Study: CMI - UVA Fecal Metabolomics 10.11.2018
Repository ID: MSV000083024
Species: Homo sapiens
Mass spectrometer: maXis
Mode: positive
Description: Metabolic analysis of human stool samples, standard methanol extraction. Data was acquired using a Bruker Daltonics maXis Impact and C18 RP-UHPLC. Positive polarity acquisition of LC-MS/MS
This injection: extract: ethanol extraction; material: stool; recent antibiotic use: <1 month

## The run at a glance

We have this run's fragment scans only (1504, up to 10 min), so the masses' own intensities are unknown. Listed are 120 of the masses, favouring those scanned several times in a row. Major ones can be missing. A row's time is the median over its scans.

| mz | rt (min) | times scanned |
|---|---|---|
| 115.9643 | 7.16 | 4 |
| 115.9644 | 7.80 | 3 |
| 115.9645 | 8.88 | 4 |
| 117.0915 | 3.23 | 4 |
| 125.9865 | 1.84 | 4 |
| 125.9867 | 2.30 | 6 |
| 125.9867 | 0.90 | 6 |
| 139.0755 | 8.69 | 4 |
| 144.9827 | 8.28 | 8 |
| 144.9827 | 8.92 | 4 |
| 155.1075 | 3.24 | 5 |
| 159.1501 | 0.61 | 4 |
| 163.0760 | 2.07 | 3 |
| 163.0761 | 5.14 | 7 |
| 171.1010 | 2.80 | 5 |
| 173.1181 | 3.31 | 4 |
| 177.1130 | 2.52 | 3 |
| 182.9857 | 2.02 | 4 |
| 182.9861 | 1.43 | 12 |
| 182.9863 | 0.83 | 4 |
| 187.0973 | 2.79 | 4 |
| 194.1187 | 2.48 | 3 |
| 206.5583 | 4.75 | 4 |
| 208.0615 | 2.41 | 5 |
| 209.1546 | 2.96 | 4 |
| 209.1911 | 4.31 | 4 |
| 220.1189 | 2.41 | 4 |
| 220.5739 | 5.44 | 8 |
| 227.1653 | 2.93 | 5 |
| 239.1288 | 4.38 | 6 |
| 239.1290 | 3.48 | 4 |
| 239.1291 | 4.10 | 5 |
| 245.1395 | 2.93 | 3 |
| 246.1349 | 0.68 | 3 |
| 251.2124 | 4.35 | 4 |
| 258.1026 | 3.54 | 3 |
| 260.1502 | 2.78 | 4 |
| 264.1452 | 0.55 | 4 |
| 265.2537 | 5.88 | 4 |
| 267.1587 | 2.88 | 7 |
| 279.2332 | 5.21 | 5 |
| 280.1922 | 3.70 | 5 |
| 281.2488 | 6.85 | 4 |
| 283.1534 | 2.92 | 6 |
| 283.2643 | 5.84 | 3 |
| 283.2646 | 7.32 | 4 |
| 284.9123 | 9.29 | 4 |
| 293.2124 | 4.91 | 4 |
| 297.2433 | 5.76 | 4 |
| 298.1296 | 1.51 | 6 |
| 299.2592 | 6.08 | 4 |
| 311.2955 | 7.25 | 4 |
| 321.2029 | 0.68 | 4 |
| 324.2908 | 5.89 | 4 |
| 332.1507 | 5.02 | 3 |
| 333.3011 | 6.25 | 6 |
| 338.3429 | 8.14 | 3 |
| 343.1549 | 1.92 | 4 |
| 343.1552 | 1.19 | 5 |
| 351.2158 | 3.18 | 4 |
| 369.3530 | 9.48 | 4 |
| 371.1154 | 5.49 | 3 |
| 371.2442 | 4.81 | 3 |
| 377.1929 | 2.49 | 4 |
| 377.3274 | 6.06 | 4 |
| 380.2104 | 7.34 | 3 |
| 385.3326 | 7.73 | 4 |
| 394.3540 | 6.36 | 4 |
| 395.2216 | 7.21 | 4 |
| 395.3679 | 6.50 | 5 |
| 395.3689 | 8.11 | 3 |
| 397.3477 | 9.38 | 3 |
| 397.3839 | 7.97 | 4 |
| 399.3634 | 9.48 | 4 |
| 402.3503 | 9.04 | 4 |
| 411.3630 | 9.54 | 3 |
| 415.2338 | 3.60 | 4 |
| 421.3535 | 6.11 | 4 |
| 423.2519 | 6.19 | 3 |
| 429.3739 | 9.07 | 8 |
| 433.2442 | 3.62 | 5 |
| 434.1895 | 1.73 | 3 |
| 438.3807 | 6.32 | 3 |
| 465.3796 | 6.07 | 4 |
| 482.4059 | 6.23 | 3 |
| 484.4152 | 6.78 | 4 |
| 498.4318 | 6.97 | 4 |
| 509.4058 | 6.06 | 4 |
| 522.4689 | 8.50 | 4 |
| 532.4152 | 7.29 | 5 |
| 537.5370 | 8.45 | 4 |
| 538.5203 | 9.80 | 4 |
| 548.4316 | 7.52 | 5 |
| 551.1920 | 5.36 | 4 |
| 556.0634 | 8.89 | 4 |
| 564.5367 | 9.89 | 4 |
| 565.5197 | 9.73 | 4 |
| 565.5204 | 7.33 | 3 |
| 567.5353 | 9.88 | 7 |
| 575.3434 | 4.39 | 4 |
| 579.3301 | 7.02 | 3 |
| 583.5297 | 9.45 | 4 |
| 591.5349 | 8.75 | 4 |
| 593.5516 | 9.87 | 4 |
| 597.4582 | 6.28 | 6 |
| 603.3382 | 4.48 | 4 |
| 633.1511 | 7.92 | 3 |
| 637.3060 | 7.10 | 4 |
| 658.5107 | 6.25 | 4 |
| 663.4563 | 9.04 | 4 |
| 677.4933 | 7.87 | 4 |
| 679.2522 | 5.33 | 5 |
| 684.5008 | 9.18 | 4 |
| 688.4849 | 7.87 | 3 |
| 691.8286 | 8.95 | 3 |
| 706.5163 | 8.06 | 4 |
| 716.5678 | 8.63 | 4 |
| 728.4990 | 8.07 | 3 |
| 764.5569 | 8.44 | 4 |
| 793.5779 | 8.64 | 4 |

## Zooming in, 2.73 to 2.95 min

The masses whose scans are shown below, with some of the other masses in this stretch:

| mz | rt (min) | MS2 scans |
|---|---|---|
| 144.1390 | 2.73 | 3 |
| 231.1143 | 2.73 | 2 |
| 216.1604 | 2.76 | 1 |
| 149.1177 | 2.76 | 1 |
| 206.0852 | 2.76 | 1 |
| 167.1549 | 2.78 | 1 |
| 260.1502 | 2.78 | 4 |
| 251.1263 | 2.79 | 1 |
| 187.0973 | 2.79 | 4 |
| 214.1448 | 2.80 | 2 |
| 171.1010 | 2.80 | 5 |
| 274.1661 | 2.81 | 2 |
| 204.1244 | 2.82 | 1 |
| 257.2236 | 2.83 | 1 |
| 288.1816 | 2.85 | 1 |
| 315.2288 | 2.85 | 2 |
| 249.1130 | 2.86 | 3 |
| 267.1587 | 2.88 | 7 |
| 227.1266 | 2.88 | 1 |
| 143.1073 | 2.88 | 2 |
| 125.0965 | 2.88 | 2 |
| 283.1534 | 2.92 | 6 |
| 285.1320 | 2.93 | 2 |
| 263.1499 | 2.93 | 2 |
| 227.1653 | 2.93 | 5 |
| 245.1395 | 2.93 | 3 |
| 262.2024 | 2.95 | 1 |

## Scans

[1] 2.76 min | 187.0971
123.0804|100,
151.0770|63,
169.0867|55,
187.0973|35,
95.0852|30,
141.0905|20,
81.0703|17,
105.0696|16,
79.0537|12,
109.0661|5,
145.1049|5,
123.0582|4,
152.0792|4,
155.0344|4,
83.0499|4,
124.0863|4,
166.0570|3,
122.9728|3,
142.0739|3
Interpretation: C9H15O4+; most likely C9H14O4 as [M+H]+. No structure assigned. Confidence 0.92.

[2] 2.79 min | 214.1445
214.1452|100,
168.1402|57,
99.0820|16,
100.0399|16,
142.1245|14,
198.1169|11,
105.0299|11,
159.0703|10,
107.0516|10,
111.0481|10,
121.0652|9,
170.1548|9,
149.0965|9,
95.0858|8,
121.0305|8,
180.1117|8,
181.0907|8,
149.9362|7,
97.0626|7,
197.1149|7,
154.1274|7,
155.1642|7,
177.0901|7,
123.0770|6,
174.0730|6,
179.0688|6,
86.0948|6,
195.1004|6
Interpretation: Composition C11H20NO3+; not identified further. Possibly formed in the source.

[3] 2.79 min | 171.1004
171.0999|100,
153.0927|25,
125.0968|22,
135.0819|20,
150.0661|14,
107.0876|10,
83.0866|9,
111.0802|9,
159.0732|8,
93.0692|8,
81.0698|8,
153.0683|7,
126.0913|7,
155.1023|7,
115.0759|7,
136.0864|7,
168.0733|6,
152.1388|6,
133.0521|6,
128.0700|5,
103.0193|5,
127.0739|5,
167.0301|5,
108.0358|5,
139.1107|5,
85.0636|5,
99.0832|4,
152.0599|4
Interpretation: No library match. Formula: undetermined. By mass alone: 125.0968 C8H13O+, 81.0698 C6H9+.

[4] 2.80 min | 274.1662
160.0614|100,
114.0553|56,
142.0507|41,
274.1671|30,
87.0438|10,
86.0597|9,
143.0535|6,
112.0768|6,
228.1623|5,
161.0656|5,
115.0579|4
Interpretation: C13H24NO5+; most likely C13H23NO5 as [M+H]+. No structure assigned. Confidence 0.99. Class: Carboxylic acids and derivatives.
Ranked candidates for C13H23NO5 [M+H]+: CCCCCC(=O)CC(NCCCC(=O)O)C(=O)O (in silico): 0.21; something else: 0.79

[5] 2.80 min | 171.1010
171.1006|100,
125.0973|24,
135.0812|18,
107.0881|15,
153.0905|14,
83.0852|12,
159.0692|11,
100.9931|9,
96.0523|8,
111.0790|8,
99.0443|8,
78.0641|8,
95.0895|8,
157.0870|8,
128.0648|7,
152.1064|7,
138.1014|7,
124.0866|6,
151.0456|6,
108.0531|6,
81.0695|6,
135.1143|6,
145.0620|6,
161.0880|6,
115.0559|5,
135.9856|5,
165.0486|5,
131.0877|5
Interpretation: Ion formula probably C7H16NaO3+. Another ion of the same compound would help confirm this.

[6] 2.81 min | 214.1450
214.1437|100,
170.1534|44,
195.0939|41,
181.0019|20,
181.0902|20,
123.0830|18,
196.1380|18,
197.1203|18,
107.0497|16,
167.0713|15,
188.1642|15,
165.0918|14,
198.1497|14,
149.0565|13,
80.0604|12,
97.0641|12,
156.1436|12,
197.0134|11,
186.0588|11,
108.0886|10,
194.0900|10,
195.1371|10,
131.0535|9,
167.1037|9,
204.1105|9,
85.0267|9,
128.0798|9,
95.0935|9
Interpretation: Composition C11H20NO3+; not identified further. Possibly formed in the source.

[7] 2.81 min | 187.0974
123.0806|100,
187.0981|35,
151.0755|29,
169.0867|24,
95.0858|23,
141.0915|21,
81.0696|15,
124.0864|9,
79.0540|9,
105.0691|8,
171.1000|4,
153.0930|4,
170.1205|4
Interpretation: Composition C9H15O4+; not identified further. Confidence 1.00.

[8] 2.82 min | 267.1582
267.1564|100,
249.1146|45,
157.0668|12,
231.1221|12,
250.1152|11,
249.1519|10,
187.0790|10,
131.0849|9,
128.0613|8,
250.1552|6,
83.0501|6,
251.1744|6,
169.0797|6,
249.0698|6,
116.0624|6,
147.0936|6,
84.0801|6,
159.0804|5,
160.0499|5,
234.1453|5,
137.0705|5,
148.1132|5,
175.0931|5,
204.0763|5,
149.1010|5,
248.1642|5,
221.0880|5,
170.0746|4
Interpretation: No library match. Formula: undetermined. By mass alone: 148.1132 C10H14N+, 84.0801 C5H10N+, 83.0501 C5H7O+.

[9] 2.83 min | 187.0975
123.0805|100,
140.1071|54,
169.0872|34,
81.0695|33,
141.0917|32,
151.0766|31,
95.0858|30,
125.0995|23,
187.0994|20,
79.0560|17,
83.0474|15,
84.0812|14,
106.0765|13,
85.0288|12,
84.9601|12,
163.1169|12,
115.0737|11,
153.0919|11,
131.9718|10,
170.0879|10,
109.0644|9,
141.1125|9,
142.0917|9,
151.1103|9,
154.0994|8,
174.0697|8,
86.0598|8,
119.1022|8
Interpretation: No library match. Formula: undetermined. Precursor loses H2O to 169.0872, 2 H2O to 151.0766, CH2O2 to 141.0917, CH2O2 + H2O to 123.0805. By mass alone: 141.0917 C8H13O2+, 95.0858 C7H11+, 85.0288 C4H5O2+, 84.0812 C5H10N+, 81.0695 C6H9+.

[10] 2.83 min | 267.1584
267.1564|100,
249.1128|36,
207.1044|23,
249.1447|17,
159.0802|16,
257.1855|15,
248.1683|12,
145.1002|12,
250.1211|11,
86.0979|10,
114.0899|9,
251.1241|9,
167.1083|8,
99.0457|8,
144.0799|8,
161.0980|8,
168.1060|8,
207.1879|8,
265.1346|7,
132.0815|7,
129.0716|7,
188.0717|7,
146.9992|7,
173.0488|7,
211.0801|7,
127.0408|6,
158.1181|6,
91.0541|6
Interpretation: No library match. Formula: undetermined. By mass alone: 132.0815 C9H10N+, 91.0541 C7H7+.

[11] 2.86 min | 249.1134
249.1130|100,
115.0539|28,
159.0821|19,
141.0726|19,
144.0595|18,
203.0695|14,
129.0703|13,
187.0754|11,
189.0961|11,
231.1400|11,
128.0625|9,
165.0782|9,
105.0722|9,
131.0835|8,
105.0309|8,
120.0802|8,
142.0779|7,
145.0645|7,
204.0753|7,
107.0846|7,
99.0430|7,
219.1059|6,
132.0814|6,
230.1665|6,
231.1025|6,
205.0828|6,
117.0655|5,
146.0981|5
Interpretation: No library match. Formula: undetermined. Precursor loses H2O to 231.1025. By mass alone: 132.0814 C9H10N+, 129.0703 C10H9+, 115.0539 C9H7+.

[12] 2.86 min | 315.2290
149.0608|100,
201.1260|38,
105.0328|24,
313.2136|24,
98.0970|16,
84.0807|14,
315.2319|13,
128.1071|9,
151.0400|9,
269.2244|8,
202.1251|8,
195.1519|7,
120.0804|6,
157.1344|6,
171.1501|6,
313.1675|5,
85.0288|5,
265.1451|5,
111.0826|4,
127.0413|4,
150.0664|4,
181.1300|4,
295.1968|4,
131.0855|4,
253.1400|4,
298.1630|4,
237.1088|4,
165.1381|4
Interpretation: Ion formula probably C16H31N2O4+. A better scan would help confirm this. Confidence 0.76.

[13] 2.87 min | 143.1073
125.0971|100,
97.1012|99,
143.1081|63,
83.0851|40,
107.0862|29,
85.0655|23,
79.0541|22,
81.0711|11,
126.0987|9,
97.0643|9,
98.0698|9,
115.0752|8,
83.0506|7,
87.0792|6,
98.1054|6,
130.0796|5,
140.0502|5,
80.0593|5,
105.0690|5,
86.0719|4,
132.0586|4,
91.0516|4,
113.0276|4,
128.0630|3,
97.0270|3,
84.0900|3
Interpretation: Composition C8H15O2+; not identified further. Confidence 1.00. Class: Lactones.

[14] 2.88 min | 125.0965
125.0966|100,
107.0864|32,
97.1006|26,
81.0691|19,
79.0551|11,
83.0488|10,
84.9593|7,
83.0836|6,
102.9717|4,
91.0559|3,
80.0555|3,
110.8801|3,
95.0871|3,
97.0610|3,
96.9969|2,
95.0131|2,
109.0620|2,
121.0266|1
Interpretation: Composition C8H13O+; not identified further. Confidence 1.00.
Ranked candidates for C8H12O [M+H]+: 2,5,5-trimethylcyclopent-2-en-1-one, CC1=CCC(C)(C)C1=O: 0.04; 2,3-Dimethyl-2-cyclohexen-1-one, CC1=C(C)C(=O)CCC1: 0.04; 3,5-dimethylhexa-2,4-dienal, CC(C)=CC(C)=CC=O: 0.03; CC1=C(C=O)C(C)CC1 (in silico): 0.03; something else: 0.86

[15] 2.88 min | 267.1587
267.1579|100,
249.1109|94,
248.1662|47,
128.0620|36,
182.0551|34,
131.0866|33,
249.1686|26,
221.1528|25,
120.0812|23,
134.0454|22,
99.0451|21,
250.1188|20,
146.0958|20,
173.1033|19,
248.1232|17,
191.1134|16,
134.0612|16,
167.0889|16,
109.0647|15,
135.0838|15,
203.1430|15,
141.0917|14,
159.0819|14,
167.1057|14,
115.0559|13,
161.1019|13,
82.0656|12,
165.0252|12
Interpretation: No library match. Formula: undetermined. Precursor loses CH2O2 to 221.1528, CH2O2 + H2O to 203.1430. By mass alone: 131.0866 C10H11+, 120.0812 C8H10N+, 99.0451 C5H7O2+, 82.0656 C5H8N+.

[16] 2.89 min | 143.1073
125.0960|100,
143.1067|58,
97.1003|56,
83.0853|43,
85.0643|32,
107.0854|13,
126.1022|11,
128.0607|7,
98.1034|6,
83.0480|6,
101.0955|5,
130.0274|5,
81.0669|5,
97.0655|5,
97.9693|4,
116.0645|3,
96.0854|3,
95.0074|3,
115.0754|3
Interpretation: Composition C8H15O2+; not identified further. Confidence 1.00.

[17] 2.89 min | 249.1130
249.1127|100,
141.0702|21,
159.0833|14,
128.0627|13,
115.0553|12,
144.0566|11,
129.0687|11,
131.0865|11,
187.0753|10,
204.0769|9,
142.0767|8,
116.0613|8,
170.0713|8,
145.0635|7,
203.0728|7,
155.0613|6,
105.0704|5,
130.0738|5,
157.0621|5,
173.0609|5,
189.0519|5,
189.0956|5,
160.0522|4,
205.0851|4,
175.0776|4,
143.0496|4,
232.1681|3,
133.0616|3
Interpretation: Composition C14H17O4+; not identified further. A better scan would help confirm this.

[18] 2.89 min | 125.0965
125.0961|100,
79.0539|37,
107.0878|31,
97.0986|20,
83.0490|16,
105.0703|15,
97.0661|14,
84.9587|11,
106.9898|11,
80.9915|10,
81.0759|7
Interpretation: Composition C8H13O+; not identified further. A better scan would help confirm this.

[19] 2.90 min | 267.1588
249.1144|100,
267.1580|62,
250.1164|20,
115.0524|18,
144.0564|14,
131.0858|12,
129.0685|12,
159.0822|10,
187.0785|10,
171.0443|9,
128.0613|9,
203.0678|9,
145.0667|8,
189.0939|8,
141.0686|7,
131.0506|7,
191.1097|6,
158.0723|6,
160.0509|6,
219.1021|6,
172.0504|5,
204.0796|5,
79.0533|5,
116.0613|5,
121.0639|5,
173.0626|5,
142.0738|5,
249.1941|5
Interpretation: Ion formula probably C15H23O4+. A better scan would help confirm this. Much of the strong signal is not assigned to this ion.

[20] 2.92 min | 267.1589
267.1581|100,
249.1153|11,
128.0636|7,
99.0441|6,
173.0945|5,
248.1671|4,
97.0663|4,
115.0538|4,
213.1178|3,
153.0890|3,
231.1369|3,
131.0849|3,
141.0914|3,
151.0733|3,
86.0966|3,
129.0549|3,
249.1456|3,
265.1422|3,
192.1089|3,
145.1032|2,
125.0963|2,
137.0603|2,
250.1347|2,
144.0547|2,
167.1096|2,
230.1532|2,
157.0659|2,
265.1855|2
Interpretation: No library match. Formula: undetermined. Precursor loses 2 H2O to 231.1369. By mass alone: 86.0966 C5H12N+.

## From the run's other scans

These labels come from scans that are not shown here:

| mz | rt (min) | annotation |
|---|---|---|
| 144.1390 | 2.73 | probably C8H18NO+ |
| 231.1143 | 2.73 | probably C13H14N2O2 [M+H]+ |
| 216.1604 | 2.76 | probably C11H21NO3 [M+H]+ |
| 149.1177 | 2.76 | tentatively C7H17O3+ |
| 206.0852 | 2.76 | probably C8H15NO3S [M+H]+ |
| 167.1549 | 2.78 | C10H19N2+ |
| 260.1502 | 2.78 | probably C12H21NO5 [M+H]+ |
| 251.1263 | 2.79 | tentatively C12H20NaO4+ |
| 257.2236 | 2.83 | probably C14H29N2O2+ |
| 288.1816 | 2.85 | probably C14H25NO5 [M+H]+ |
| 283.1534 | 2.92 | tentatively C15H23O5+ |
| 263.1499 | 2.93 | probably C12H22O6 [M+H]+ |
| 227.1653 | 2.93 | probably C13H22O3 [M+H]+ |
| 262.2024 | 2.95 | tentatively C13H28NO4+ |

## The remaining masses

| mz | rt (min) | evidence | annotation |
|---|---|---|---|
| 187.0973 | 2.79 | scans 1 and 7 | probably C9H14O4 [M+H]+ |
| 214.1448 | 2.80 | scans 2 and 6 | probably C11H20NO3+ |
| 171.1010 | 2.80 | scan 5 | tentatively C7H16NaO3+ |
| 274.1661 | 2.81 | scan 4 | probably C13H23NO5 [M+H]+ |
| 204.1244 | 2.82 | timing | probably [M+NH4]+ of the molecule that gives 187.0973 (C9H14O4) |
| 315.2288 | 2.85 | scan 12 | tentatively C16H31N2O4+ |
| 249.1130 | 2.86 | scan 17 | probably C14H17O4+ |
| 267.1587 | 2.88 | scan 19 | tentatively C15H23O4+ (the spectrum may be mixed) |
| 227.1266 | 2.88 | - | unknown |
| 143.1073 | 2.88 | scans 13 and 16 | C8H15O2+ |
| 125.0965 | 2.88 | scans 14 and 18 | C8H13O+ |
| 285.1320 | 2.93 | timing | probably [M+Na]+ of the molecule that gives 263.1499 (C12H22O6) |
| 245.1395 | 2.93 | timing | probably [M+H-H2O]+ of the molecule that gives 263.1499 (C12H22O6) |

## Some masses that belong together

- At 2.79 min, 2 masses probably come from one molecule, C9H14O4: 187.0973 [M+H]+ and 204.1244 [M+NH4]+.
- At 2.93 min, 3 masses probably come from one molecule, C12H22O6: 263.1499 [M+H]+, 285.1320 [M+Na]+ and 245.1395 [M+H-H2O]+.